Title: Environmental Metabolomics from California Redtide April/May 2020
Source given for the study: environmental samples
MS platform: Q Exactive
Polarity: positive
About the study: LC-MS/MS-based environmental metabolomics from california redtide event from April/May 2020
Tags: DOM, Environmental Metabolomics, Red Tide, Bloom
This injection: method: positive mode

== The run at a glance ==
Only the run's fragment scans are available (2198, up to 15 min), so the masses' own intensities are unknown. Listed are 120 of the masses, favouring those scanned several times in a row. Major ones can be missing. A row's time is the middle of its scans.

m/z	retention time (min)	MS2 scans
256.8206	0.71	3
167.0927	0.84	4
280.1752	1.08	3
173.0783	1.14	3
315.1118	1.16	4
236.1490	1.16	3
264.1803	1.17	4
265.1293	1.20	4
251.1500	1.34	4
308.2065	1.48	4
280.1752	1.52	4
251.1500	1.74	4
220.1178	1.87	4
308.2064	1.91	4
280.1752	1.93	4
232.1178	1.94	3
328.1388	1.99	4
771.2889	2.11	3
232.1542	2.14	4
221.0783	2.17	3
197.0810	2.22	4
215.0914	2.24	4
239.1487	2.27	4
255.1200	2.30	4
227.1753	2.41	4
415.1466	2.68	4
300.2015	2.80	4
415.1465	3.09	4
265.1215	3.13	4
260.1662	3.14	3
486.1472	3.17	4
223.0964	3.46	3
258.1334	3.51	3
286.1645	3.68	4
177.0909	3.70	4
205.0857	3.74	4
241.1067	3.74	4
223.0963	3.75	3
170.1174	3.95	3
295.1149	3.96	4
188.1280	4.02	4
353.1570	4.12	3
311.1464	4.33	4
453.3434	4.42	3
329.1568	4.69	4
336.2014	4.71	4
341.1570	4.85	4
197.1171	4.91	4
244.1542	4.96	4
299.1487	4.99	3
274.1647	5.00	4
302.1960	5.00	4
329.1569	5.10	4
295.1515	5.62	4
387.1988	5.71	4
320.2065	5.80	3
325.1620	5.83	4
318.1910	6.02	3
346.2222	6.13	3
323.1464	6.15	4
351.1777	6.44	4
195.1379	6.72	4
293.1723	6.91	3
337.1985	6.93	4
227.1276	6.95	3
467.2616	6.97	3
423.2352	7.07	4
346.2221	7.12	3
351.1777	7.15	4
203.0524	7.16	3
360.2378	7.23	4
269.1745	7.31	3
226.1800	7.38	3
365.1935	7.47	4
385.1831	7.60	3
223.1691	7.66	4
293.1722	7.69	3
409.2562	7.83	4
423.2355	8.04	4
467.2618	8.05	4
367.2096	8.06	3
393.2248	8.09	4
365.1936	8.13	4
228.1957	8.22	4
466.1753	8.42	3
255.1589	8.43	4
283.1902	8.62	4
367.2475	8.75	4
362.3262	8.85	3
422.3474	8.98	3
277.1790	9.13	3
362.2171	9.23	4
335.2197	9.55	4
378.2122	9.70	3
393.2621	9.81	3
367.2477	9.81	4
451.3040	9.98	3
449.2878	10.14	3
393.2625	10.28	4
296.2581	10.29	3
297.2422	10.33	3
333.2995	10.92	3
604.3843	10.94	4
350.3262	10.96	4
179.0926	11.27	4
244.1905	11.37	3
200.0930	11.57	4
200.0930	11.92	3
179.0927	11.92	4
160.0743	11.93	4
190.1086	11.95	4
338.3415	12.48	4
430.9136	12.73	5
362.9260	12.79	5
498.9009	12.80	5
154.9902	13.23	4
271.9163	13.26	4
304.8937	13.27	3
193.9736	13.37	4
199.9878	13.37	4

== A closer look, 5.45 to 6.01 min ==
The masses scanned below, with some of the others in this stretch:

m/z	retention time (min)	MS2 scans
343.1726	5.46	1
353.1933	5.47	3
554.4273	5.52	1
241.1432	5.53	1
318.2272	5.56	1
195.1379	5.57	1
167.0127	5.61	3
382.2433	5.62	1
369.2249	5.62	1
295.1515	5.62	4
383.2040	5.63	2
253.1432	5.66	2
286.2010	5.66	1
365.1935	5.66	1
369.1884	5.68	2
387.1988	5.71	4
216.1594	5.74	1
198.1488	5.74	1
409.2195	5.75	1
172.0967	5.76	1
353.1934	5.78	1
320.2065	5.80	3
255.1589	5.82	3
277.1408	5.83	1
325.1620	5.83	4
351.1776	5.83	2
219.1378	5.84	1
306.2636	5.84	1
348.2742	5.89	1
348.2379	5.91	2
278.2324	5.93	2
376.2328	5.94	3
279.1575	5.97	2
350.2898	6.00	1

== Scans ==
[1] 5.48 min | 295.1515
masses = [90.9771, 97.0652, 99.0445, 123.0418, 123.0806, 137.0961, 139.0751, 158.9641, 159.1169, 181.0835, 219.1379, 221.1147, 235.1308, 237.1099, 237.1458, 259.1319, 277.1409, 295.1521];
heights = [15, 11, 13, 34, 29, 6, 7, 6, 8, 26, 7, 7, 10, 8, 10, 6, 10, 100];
Best ion formula, uncertain: C14H24NaO5+. A better scan would help confirm this. (p = 0.72).
Peaks:
- 295.1521 C14H24NaO5+ (precursor)
- 277.1409 C14H22NaO4+ (loss of H2O)
- 237.1458 C12H22NaO3+ (loss of C2H2O2)
- 237.1099 C11H18NaO4+ (loss of C3H6O)
- 235.1308 C12H20NaO3+ (loss of C2H4O2)
- 221.1147 C11H18NaO3+ (loss of C3H6O2)
- 219.1379 C14H19O2+
- 181.0835 C8H14NaO3+
- 159.1169 C12H15+
- 139.0751 C8H11O2+
- 123.0418 C5H8NaO2+
- 99.0445 C5H7O2+
- 97.0652 C6H9O+

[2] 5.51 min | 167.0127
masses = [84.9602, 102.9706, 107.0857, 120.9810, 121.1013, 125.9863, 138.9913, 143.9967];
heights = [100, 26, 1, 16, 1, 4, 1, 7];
Likely inorganic or metal-containing ion. (p = 0.80)

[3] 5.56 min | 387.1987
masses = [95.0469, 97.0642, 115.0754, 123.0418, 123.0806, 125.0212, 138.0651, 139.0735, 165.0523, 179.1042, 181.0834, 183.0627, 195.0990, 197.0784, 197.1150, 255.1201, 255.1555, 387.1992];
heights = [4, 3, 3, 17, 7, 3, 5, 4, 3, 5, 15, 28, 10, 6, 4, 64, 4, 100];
Ion C17H32NaO8+, likely [M+Na]+ of C17H32O8; structure open. (p = 0.78).
Peaks:
- 387.1992 C17H32NaO8+ (precursor)
- 255.1201 C11H20NaO5+
- 197.1150 C9H18NaO3+
- 197.0784 C8H14NaO4+
- 195.0990 C9H16NaO3+
- 183.0627 C7H12NaO4+
- 181.0834 C8H14NaO3+
- 179.1042 C9H16NaO2+
- 165.0523 C7H10NaO3+
- 139.0735 C6H12NaO2+
- 125.0212 C4H6NaO3+
- 123.0418 C5H8NaO2+
- 115.0754 C6H11O2+
- 97.0642 C6H9O+
- 95.0469 C4H8NaO+

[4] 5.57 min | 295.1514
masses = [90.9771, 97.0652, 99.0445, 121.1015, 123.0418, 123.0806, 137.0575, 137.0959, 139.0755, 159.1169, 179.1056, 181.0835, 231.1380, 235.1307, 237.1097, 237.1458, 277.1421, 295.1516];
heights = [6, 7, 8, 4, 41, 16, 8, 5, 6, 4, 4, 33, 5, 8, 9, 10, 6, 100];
Best ion formula, uncertain: C14H24NaO5+. A better scan would help confirm this. (p = 0.72).
Peaks:
- 295.1516 C14H24NaO5+ (precursor)
- 277.1421 C14H22NaO4+ (loss of H2O)
- 237.1458 C12H22NaO3+ (loss of C2H2O2)
- 237.1097 C11H18NaO4+ (loss of C3H6O)
- 235.1307 C12H20NaO3+ (loss of C2H4O2)
- 181.0835 C8H14NaO3+
- 159.1169 C12H15+
- 139.0755 C8H11O2+
- 137.0575 C6H10NaO2+
- 123.0418 C5H8NaO2+
- 99.0445 C5H7O2+
- 97.0652 C6H9O+

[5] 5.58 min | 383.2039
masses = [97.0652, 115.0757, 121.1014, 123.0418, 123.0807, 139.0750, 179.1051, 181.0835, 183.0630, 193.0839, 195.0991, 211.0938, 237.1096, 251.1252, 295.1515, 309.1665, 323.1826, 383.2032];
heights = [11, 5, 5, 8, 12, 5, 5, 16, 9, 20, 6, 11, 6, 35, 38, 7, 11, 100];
Ion C18H32NaO7+, likely [M+Na]+ of C18H32O7; structure open. (p = 0.82).
Peaks:
- 383.2032 C18H32NaO7+ (precursor)
- 323.1826 C16H28NaO5+ (loss of C2H4O2)
- 295.1515 C14H24NaO5+ (loss of C4H8O2)
- 251.1252 C12H20NaO4+
- 237.1096 C11H18NaO4+
- 211.0938 C9H16NaO4+
- 195.0991 C9H16NaO3+
- 193.0839 C9H14NaO3+
- 183.0630 C7H12NaO4+
- 181.0835 C8H14NaO3+
- 179.1051 C9H16NaO2+
- 139.0750 C8H11O2+
- 123.0418 C5H8NaO2+
- 115.0757 C6H11O2+
- 97.0652 C6H9O+

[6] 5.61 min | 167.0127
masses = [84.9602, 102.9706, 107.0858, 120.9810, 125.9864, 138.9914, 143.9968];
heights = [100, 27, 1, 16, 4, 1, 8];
Likely inorganic or metal-containing ion. (p = 0.80)

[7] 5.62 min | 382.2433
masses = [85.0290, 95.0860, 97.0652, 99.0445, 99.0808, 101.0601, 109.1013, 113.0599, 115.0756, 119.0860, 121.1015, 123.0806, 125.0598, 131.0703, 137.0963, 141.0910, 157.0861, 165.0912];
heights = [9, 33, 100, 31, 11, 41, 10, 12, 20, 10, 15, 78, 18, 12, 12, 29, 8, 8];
Ion C17H36NO8+, likely [M+NH4]+ of C17H32O8; structure open. (p = 0.77).
Peaks:
- 165.0912 C10H13O2+
- 157.0861 C8H13O3+
- 141.0910 C8H13O2+
- 131.0703 C6H11O3+
- 125.0598 C7H9O2+
- 119.0860 C9H11+
- 115.0756 C6H11O2+
- 113.0599 C6H9O2+
- 109.1013 C8H13+
- 101.0601 C5H9O2+
- 99.0808 C6H11O+
- 99.0445 C5H7O2+
- 97.0652 C6H9O+
- 95.0860 C7H11+
- 85.0290 C4H5O2+

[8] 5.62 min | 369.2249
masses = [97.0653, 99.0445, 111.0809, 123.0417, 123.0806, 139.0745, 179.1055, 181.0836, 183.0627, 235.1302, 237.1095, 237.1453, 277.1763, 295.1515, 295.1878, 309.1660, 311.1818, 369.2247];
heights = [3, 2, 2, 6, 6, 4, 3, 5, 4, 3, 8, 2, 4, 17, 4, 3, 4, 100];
Best ion formula, uncertain: C18H34NaO6+. (p = 0.63).
Peaks:
- 369.2247 C18H34NaO6+ (precursor)
- 295.1878 C15H28NaO4+ (loss of C3H6O2)
- 295.1515 C14H24NaO5+ (loss of C4H10O)
- 237.1095 C11H18NaO4+
- 235.1302 C12H20NaO3+
- 183.0627 C7H12NaO4+
- 181.0836 C8H14NaO3+
- 179.1055 C9H16NaO2+
- 123.0417 C5H8NaO2+
- 111.0809 C7H11O+
- 99.0445 C5H7O2+
- 97.0653 C6H9O+

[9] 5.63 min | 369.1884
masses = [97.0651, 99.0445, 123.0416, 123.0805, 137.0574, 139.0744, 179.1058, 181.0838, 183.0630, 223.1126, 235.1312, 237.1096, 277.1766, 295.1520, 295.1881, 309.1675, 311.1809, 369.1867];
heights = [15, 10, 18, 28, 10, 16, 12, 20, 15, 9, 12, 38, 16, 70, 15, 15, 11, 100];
Best ion formula, uncertain: C17H30NaO7+. (p = 0.59).
Peaks:
- 369.1867 C17H30NaO7+ (precursor)
- 309.1675 C15H26NaO5+ (loss of C2H4O2)
- 295.1881 C15H28NaO4+ (loss of C2H2O3)
- 295.1520 C14H24NaO5+ (loss of C3H6O2)
- 237.1096 C11H18NaO4+
- 235.1312 C12H20NaO3+
- 183.0630 C7H12NaO4+
- 181.0838 C8H14NaO3+
- 137.0574 C6H10NaO2+
- 123.0416 C5H8NaO2+
- 99.0445 C5H7O2+
- 97.0651 C6H9O+

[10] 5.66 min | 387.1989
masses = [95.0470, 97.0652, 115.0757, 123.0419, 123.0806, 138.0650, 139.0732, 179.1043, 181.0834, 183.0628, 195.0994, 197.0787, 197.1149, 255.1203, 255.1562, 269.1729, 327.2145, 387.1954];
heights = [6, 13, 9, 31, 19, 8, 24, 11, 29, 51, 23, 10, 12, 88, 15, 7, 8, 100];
Losses from the precursor: C5H8O4 to 255.1562. By mass alone: 115.0757 C6H11O2+, 97.0652 C6H9O+. Candidate ion formulas, none certain: C17H32NaO8+, score 0.19. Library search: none.

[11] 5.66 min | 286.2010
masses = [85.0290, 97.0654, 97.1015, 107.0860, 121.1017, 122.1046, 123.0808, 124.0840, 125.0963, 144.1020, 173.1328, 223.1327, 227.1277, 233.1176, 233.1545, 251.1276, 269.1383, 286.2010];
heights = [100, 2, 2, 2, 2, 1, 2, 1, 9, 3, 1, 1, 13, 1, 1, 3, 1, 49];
Composition C15H28NO4+; not identified further. (p = 1.00).
Peaks:
- 286.2010 C15H28NO4+ (precursor)
- 227.1277 C12H19O4+ (loss of C3H9N)
- 125.0963 C8H13O+
- 85.0290 C4H5O2+

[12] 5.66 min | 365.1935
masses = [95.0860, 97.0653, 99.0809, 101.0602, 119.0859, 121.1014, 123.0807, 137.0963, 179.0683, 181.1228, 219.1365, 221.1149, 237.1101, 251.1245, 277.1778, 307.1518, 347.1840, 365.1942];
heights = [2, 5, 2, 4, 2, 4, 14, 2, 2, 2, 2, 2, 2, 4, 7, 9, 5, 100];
Best ion formula, uncertain: C18H30NaO6+. (p = 0.64).
Peaks:
- 365.1942 C18H30NaO6+ (precursor)
- 347.1840 C18H28NaO5+ (loss of H2O)
- 307.1518 C15H24NaO5+ (loss of C3H6O)
- 277.1778 C15H26NaO3+ (loss of C3H4O3)
- 237.1101 C11H18NaO4+
- 221.1149 C11H18NaO3+
- 219.1365 C12H20NaO2+
- 181.1228 C11H17O2+
- 179.0683 C8H12NaO3+
- 119.0859 C9H11+
- 101.0602 C5H9O2+
- 99.0809 C6H11O+
- 97.0653 C6H9O+
- 95.0860 C7H11+

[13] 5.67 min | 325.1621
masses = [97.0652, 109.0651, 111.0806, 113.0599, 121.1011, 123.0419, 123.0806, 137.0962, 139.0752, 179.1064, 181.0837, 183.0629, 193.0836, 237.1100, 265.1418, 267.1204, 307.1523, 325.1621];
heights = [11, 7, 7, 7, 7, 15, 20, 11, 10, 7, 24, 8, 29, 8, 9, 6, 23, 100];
Best ion formula, uncertain: C15H26NaO6+. (p = 0.61).
Peaks:
- 325.1621 C15H26NaO6+ (precursor)
- 307.1523 C15H24NaO5+ (loss of H2O)
- 267.1204 C12H20NaO5+ (loss of C3H6O)
- 265.1418 C13H22NaO4+ (loss of C2H4O2)
- 237.1100 C11H18NaO4+ (loss of C4H8O2)
- 193.0836 C9H14NaO3+
- 183.0629 C7H12NaO4+
- 181.0837 C8H14NaO3+
- 179.1064 C11H15O2+
- 139.0752 C8H11O2+
- 123.0419 C5H8NaO2+
- 113.0599 C6H9O2+
- 111.0806 C7H11O+
- 109.0651 C7H9O+
- 97.0652 C6H9O+

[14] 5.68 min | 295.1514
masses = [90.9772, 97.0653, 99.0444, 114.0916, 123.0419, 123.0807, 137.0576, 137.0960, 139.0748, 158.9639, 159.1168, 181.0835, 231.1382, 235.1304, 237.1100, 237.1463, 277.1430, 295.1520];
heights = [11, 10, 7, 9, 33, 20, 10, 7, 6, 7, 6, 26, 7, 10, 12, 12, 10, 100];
Best ion formula, uncertain: C14H24NaO5+. A better scan would help confirm this. (p = 0.72).
Peaks:
- 295.1520 C14H24NaO5+ (precursor)
- 237.1463 C12H22NaO3+ (loss of C2H2O2)
- 237.1100 C11H18NaO4+ (loss of C3H6O)
- 235.1304 C12H20NaO3+ (loss of C2H4O2)
- 181.0835 C8H14NaO3+
- 159.1168 C12H15+
- 139.0748 C8H11O2+
- 137.0576 C6H10NaO2+
- 123.0419 C5H8NaO2+
- 99.0444 C5H7O2+
- 97.0653 C6H9O+

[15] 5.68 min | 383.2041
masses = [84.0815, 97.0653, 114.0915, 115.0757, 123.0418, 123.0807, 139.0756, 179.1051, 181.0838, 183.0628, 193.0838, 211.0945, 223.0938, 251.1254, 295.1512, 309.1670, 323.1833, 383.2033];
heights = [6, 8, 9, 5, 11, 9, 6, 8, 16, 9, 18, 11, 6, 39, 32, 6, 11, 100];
Losses from the precursor: C2H4O2 to 323.1833. By mass alone: 139.0756 C8H11O2+, 115.0757 C6H11O2+, 114.0915 C6H12NO+, 97.0653 C6H9O+. Formula: undetermined. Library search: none.

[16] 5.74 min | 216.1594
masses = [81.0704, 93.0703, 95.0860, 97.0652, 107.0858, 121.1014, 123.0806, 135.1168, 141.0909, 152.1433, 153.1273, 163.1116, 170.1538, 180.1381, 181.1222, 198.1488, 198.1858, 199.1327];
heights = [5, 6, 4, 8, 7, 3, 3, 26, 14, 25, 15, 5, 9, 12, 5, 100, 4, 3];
Ion C11H22NO3+, likely [M+H]+ of C11H21NO3; structure open. (p = 1.00).
Peaks:
- 198.1488 C11H20NO2+ (loss of H2O)
- 181.1222 C11H17O2+ (loss of H2O + NH3)
- 180.1381 C11H18NO+ (loss of 2 H2O)
- 170.1538 C10H20NO+ (loss of CH2O2)
- 163.1116 C11H15O+ (loss of 2 H2O + NH3)
- 153.1273 C10H17O+ (loss of CH5NO2)
- 152.1433 C10H18N+ (loss of CH2O2 + H2O)
- 141.0909 C8H13O2+ (loss of C3H9NO)
- 135.1168 C10H15+
- 107.0858 C8H11+
- 97.0652 C6H9O+
- 95.0860 C7H11+
- 93.0703 C7H9+
- 81.0704 C6H9+
Structure candidates for C11H21NO3 [M+H]+, most likely first:
- 11-amino-11-oxoundecanoic acid, NC(=O)CCCCCCCCCC(=O)O (in silico): 0.19
- 11-amino-2-oxoundecanoic acid, NCCCCCCCCCC(=O)C(=O)O: 0.03
- none of these: 0.78

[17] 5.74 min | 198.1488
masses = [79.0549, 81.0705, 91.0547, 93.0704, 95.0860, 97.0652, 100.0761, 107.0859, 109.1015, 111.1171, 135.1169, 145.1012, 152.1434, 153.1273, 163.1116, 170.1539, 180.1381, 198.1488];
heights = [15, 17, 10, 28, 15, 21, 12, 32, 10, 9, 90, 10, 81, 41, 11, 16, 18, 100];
Appears at about the same time as scan 16, and the two masses fit one molecule, C11H21NO3, as [M+H]+ there and [M+H-H2O]+ here. That would make the ion C11H20NO2+.
Peaks:
- 198.1488 C11H20NO2+ (precursor)
- 180.1381 C11H18NO+ (loss of H2O)
- 170.1539 C10H20NO+ (loss of CO)
- 163.1116 C11H15O+ (loss of H2O + NH3)
- 153.1273 C10H17O+ (loss of CH3NO)
- 152.1434 C10H18N+ (loss of CH2O2)
- 145.1012 C11H13+ (loss of 2 H2O + NH3)
- 135.1169 C10H15+ (loss of CH5NO2)
- 111.1171 C8H15+ (loss of C3H5NO2)
- 109.1015 C8H13+ (loss of C3H7NO2)
- 107.0859 C8H11+ (loss of C3H9NO2)
- 100.0761 C5H10NO+ (loss of C6H10O)
- 97.0652 C6H9O+
- 95.0860 C7H11+
- 93.0704 C7H9+
- 91.0547 C7H7+
- 81.0705 C6H9+
- 79.0549 C6H7+

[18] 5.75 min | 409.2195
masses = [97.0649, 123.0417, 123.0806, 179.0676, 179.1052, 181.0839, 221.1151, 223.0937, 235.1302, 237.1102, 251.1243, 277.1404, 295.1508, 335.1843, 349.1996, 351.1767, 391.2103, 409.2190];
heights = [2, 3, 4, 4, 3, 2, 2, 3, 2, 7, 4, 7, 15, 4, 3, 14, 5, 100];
Ion C20H34NaO7+, likely [M+Na]+ of C20H34O7; structure open. (p = 0.77).
Peaks:
- 409.2190 C20H34NaO7+ (precursor)
- 391.2103 C20H32NaO6+ (loss of H2O)
- 349.1996 C18H30NaO5+ (loss of C2H4O2)
- 335.1843 C17H28NaO5+ (loss of C3H6O2)
- 237.1102 C11H18NaO4+
- 235.1302 C12H20NaO3+
- 223.0937 C10H16NaO4+
- 221.1151 C11H18NaO3+
- 181.0839 C8H14NaO3+
- 179.1052 C9H16NaO2+
- 179.0676 C8H12NaO3+
- 123.0417 C5H8NaO2+
- 97.0649 C6H9O+

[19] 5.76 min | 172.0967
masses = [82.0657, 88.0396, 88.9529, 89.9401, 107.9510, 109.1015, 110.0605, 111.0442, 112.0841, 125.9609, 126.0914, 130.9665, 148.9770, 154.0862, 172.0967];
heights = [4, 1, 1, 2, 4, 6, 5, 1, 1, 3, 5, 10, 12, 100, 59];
Ion C8H14NO3+, likely [M+H]+ of C8H13NO3; structure open. (p = 0.86).
Peaks:
- 172.0967 C8H14NO3+ (precursor)
- 154.0862 C8H12NO2+ (loss of H2O)
- 126.0914 C7H12NO+ (loss of CH2O2)
- 110.0605 C6H8NO+ (loss of C2H6O2)
- 82.0657 C5H8N+ (loss of C3H6O3)

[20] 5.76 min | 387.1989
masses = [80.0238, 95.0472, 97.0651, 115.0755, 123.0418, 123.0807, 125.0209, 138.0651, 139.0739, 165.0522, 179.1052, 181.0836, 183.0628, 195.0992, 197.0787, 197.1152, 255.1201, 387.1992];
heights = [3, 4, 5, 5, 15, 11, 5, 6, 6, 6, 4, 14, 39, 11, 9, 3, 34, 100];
Ion C17H32NaO8+, likely [M+Na]+ of C17H32O8; structure open. (p = 0.78).
Peaks:
- 387.1992 C17H32NaO8+ (precursor)
- 255.1201 C11H20NaO5+
- 197.1152 C9H18NaO3+
- 197.0787 C8H14NaO4+
- 195.0992 C9H16NaO3+
- 183.0628 C7H12NaO4+
- 181.0836 C8H14NaO3+
- 179.1052 C9H16NaO2+
- 165.0522 C7H10NaO3+
- 139.0739 C6H12NaO2+
- 125.0209 C4H6NaO3+
- 123.0418 C5H8NaO2+
- 115.0755 C6H11O2+
- 97.0651 C6H9O+
- 95.0472 C4H8NaO+

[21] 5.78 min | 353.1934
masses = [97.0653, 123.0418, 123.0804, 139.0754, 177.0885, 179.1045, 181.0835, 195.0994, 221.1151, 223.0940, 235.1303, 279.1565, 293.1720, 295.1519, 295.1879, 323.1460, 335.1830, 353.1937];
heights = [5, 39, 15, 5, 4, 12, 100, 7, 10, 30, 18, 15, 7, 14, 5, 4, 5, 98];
Ion C17H30NaO6+, likely [M+Na]+ of C17H30O6; structure open. (p = 0.87).
Peaks:
- 353.1937 C17H30NaO6+ (precursor)
- 335.1830 C17H28NaO5+ (loss of H2O)
- 295.1879 C15H28NaO4+ (loss of C2H2O2)
- 295.1519 C14H24NaO5+ (loss of C3H6O)
- 293.1720 C15H26NaO4+ (loss of C2H4O2)
- 279.1565 C14H24NaO4+ (loss of C3H6O2)
- 235.1303 C12H20NaO3+
- 223.0940 C10H16NaO4+
- 221.1151 C11H18NaO3+
- 195.0994 C9H16NaO3+
- 181.0835 C8H14NaO3+
- 179.1045 C9H16NaO2+
- 177.0885 C9H14NaO2+
- 139.0754 C8H11O2+
- 123.0418 C5H8NaO2+
- 97.0653 C6H9O+

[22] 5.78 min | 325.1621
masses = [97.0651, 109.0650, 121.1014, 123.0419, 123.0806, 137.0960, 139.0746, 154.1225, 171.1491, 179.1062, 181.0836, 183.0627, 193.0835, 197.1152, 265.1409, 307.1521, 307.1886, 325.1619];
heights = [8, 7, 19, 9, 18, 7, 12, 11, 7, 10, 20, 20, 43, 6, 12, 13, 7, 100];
Best ion formula, uncertain: C15H26NaO6+. (p = 0.61).
Peaks:
- 325.1619 C15H26NaO6+ (precursor)
- 307.1521 C15H24NaO5+ (loss of H2O)
- 265.1409 C13H22NaO4+ (loss of C2H4O2)
- 197.1152 C9H18NaO3+
- 193.0835 C9H14NaO3+
- 183.0627 C7H12NaO4+
- 181.0836 C8H14NaO3+
- 179.1062 C11H15O2+
- 123.0419 C5H8NaO2+
- 109.0650 C7H9O+
- 97.0651 C6H9O+

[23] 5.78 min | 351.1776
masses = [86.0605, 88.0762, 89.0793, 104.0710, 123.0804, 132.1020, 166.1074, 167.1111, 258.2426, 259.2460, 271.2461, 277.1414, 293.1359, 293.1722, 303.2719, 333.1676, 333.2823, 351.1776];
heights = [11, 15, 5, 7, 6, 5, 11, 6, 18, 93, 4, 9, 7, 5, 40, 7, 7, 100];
Best ion formula, uncertain: C17H28NaO6+. This spectrum alone may not be enough to confirm it.

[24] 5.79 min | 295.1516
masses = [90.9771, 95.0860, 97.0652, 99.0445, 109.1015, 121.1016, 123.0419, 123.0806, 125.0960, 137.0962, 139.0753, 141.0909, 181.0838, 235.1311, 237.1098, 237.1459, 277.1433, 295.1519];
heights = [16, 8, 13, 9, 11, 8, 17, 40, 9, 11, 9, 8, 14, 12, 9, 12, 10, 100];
Best ion formula, uncertain: C14H24NaO5+. A better scan would help confirm this. (p = 0.72).
Peaks:
- 295.1519 C14H24NaO5+ (precursor)
- 237.1459 C12H22NaO3+ (loss of C2H2O2)
- 237.1098 C11H18NaO4+ (loss of C3H6O)
- 235.1311 C12H20NaO3+ (loss of C2H4O2)
- 181.0838 C8H14NaO3+
- 141.0909 C8H13O2+
- 139.0753 C8H11O2+
- 125.0960 C8H13O+
- 123.0419 C5H8NaO2+
- 109.1015 C8H13+
- 99.0445 C5H7O2+
- 97.0652 C6H9O+
- 95.0860 C7H11+

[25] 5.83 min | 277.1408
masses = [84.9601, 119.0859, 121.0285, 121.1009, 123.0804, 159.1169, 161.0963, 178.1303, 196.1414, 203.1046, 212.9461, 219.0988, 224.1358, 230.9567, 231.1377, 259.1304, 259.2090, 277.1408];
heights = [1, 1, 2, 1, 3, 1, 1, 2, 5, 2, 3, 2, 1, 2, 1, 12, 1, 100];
Best ion formula, uncertain: C14H22NaO4+. (p = 0.62).
Peaks:
- 277.1408 C14H22NaO4+ (precursor)
- 259.1304 C14H20NaO3+ (loss of H2O)
- 219.0988 C11H16NaO3+ (loss of C3H6O)
- 203.1046 C11H16NaO2+ (loss of C3H6O2)
- 161.0963 C11H13O+
- 159.1169 C12H15+
- 121.0285 C7H5O2+
- 119.0859 C9H11+

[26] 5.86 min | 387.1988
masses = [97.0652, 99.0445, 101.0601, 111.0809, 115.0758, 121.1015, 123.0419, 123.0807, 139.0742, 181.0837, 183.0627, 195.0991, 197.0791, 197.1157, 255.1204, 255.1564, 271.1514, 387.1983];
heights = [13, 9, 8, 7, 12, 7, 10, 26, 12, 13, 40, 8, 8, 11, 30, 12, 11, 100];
Ion C17H32NaO8+, likely [M+Na]+ of C17H32O8; structure open. (p = 0.75).
Peaks:
- 387.1983 C17H32NaO8+ (precursor)
- 271.1514 C12H24NaO5+
- 255.1564 C12H24NaO4+
- 255.1204 C11H20NaO5+
- 197.1157 C9H18NaO3+
- 197.0791 C8H14NaO4+
- 195.0991 C9H16NaO3+
- 183.0627 C7H12NaO4+
- 181.0837 C8H14NaO3+
- 139.0742 C6H12NaO2+
- 123.0419 C5H8NaO2+
- 115.0758 C6H11O2+
- 111.0809 C7H11O+
- 101.0601 C5H9O2+
- 99.0445 C5H7O2+
- 97.0652 C6H9O+

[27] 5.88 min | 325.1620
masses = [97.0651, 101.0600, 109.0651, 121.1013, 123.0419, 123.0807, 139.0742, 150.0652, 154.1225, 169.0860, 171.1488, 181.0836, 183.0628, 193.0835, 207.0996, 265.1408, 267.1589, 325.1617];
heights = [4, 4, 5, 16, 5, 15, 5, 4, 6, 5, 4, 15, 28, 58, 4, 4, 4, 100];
Best ion formula, uncertain: C15H26NaO6+. (p = 0.61).
Peaks:
- 325.1617 C15H26NaO6+ (precursor)
- 267.1589 C15H23O4+
- 265.1408 C13H22NaO4+ (loss of C2H4O2)
- 207.0996 C10H16NaO3+
- 193.0835 C9H14NaO3+
- 183.0628 C7H12NaO4+
- 181.0836 C8H14NaO3+
- 169.0860 C9H13O3+
- 139.0742 C6H12NaO2+
- 123.0419 C5H8NaO2+
- 109.0651 C7H9O+
- 101.0600 C5H9O2+
- 97.0651 C6H9O+

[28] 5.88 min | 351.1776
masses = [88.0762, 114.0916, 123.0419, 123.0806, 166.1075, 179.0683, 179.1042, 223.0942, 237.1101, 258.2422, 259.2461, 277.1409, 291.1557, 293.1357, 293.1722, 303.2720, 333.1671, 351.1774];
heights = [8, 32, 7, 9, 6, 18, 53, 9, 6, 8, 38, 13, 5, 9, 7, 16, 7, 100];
Best ion formula, uncertain: C17H28NaO6+. A better scan would help confirm this. (p = 0.74).
Peaks:
- 351.1774 C17H28NaO6+ (precursor)
- 333.1671 C17H26NaO5+ (loss of H2O)
- 293.1722 C15H26NaO4+ (loss of C2H2O2)
- 293.1357 C14H22NaO5+ (loss of C3H6O)
- 277.1409 C14H22NaO4+ (loss of C3H6O2)
- 237.1101 C11H18NaO4+
- 223.0942 C10H16NaO4+
- 179.1042 C9H16NaO2+
- 179.0683 C8H12NaO3+
- 123.0419 C5H8NaO2+

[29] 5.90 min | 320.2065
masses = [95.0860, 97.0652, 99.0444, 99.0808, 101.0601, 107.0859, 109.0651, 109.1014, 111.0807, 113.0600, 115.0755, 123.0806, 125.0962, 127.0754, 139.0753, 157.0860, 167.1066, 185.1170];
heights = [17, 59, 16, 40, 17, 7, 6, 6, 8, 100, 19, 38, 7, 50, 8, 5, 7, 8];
Composition C15H30NO6+; not identified further. (p = 0.99).
Peaks:
- 185.1170 C10H17O3+
- 167.1066 C10H15O2+
- 157.0860 C8H13O3+
- 139.0753 C8H11O2+
- 127.0754 C7H11O2+
- 125.0962 C8H13O+
- 115.0755 C6H11O2+
- 113.0600 C6H9O2+
- 111.0807 C7H11O+
- 109.1014 C8H13+
- 109.0651 C7H9O+
- 107.0859 C8H11+
- 101.0601 C5H9O2+
- 99.0808 C6H11O+
- 99.0444 C5H7O2+
- 97.0652 C6H9O+
- 95.0860 C7H11+

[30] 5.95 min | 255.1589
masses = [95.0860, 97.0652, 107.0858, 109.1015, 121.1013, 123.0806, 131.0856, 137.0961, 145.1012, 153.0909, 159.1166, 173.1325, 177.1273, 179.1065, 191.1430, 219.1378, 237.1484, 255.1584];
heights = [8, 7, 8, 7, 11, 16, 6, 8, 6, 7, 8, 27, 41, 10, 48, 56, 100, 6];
Ion C14H23O4+, likely [M+H]+ of C14H22O4; structure open. (p = 0.94).
Peaks:
- 255.1584 C14H23O4+ (precursor)
- 237.1484 C14H21O3+ (loss of H2O)
- 219.1378 C14H19O2+ (loss of 2 H2O)
- 191.1430 C13H19O+ (loss of CH2O2 + H2O)
- 179.1065 C11H15O2+ (loss of C3H8O2)
- 177.1273 C12H17O+ (loss of C2H6O3)
- 173.1325 C13H17+
- 159.1166 C12H15+
- 153.0909 C9H13O2+
- 145.1012 C11H13+
- 131.0856 C10H11+
- 109.1015 C8H13+
- 107.0858 C8H11+
- 97.0652 C6H9O+
- 95.0860 C7H11+

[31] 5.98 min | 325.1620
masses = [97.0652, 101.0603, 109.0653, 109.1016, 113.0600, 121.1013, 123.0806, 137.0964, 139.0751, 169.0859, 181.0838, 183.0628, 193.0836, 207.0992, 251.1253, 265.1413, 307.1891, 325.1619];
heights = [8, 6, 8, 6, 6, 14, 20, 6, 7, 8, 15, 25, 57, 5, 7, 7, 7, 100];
Best ion formula, uncertain: C15H26NaO6+. (p = 0.61).
Peaks:
- 325.1619 C15H26NaO6+ (precursor)
- 265.1413 C13H22NaO4+ (loss of C2H4O2)
- 251.1253 C12H20NaO4+ (loss of C3H6O2)
- 207.0992 C10H16NaO3+
- 193.0836 C9H14NaO3+
- 183.0628 C7H12NaO4+
- 181.0838 C8H14NaO3+
- 169.0859 C9H13O3+
- 139.0751 C8H11O2+
- 113.0600 C6H9O2+
- 109.1016 C8H13+
- 109.0653 C7H9O+
- 101.0603 C5H9O2+
- 97.0652 C6H9O+

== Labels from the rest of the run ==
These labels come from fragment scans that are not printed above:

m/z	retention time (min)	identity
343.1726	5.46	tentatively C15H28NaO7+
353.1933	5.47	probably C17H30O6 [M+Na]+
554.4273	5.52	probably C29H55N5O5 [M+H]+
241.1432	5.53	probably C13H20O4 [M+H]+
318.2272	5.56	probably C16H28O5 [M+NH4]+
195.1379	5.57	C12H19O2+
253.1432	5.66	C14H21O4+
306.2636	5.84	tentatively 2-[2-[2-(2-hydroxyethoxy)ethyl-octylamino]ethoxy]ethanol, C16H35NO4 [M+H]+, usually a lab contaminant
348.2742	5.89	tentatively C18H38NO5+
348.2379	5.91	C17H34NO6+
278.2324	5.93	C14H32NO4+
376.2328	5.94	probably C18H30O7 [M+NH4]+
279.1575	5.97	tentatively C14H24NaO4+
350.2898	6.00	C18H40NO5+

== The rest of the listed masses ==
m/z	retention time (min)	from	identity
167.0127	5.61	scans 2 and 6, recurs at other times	probably an inorganic or metal-containing ion (perhaps background, or a peak's tail)
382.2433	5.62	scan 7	probably C17H32O8 [M+NH4]+
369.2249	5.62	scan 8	tentatively C18H34NaO6+
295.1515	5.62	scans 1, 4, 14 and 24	tentatively C14H24NaO5+
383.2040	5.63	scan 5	probably C18H32O7 [M+Na]+
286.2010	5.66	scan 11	C15H28NO4+
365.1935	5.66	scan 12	tentatively C18H30NaO6+
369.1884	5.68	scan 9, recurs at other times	tentatively C17H30NaO7+ (perhaps background, or a peak's tail)
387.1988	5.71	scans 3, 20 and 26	probably C17H32O8 [M+Na]+
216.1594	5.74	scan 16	probably C11H21NO3 [M+H]+
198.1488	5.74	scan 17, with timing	probably [M+H-H2O]+ of the molecule that gives 216.1594 (C11H21NO3)
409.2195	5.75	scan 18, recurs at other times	probably C20H34O7 [M+Na]+ (perhaps background, or a peak's tail)
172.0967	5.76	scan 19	probably C8H13NO3 [M+H]+
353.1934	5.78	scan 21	probably C17H30O6 [M+Na]+
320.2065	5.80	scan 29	C15H30NO6+
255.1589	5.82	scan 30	probably C14H22O4 [M+H]+
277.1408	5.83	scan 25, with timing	probably [M+Na]+ of the molecule that gives 255.1589 (C14H22O4)
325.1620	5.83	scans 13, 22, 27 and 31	tentatively C15H26NaO6+
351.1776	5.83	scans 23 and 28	tentatively C17H28NaO6+
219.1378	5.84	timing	probably [M+H-2H2O]+ of the molecule that gives 255.1589 (C14H22O4)

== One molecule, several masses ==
- At 5.74 min, 2 masses probably come from one molecule, C11H21NO3: 216.1594 [M+H]+ and 198.1488 [M+H-H2O]+.
- At 5.82 min, 3 masses probably come from one molecule, C14H22O4: 255.1589 [M+H]+, 277.1408 [M+Na]+ and 219.1378 [M+H-2H2O]+.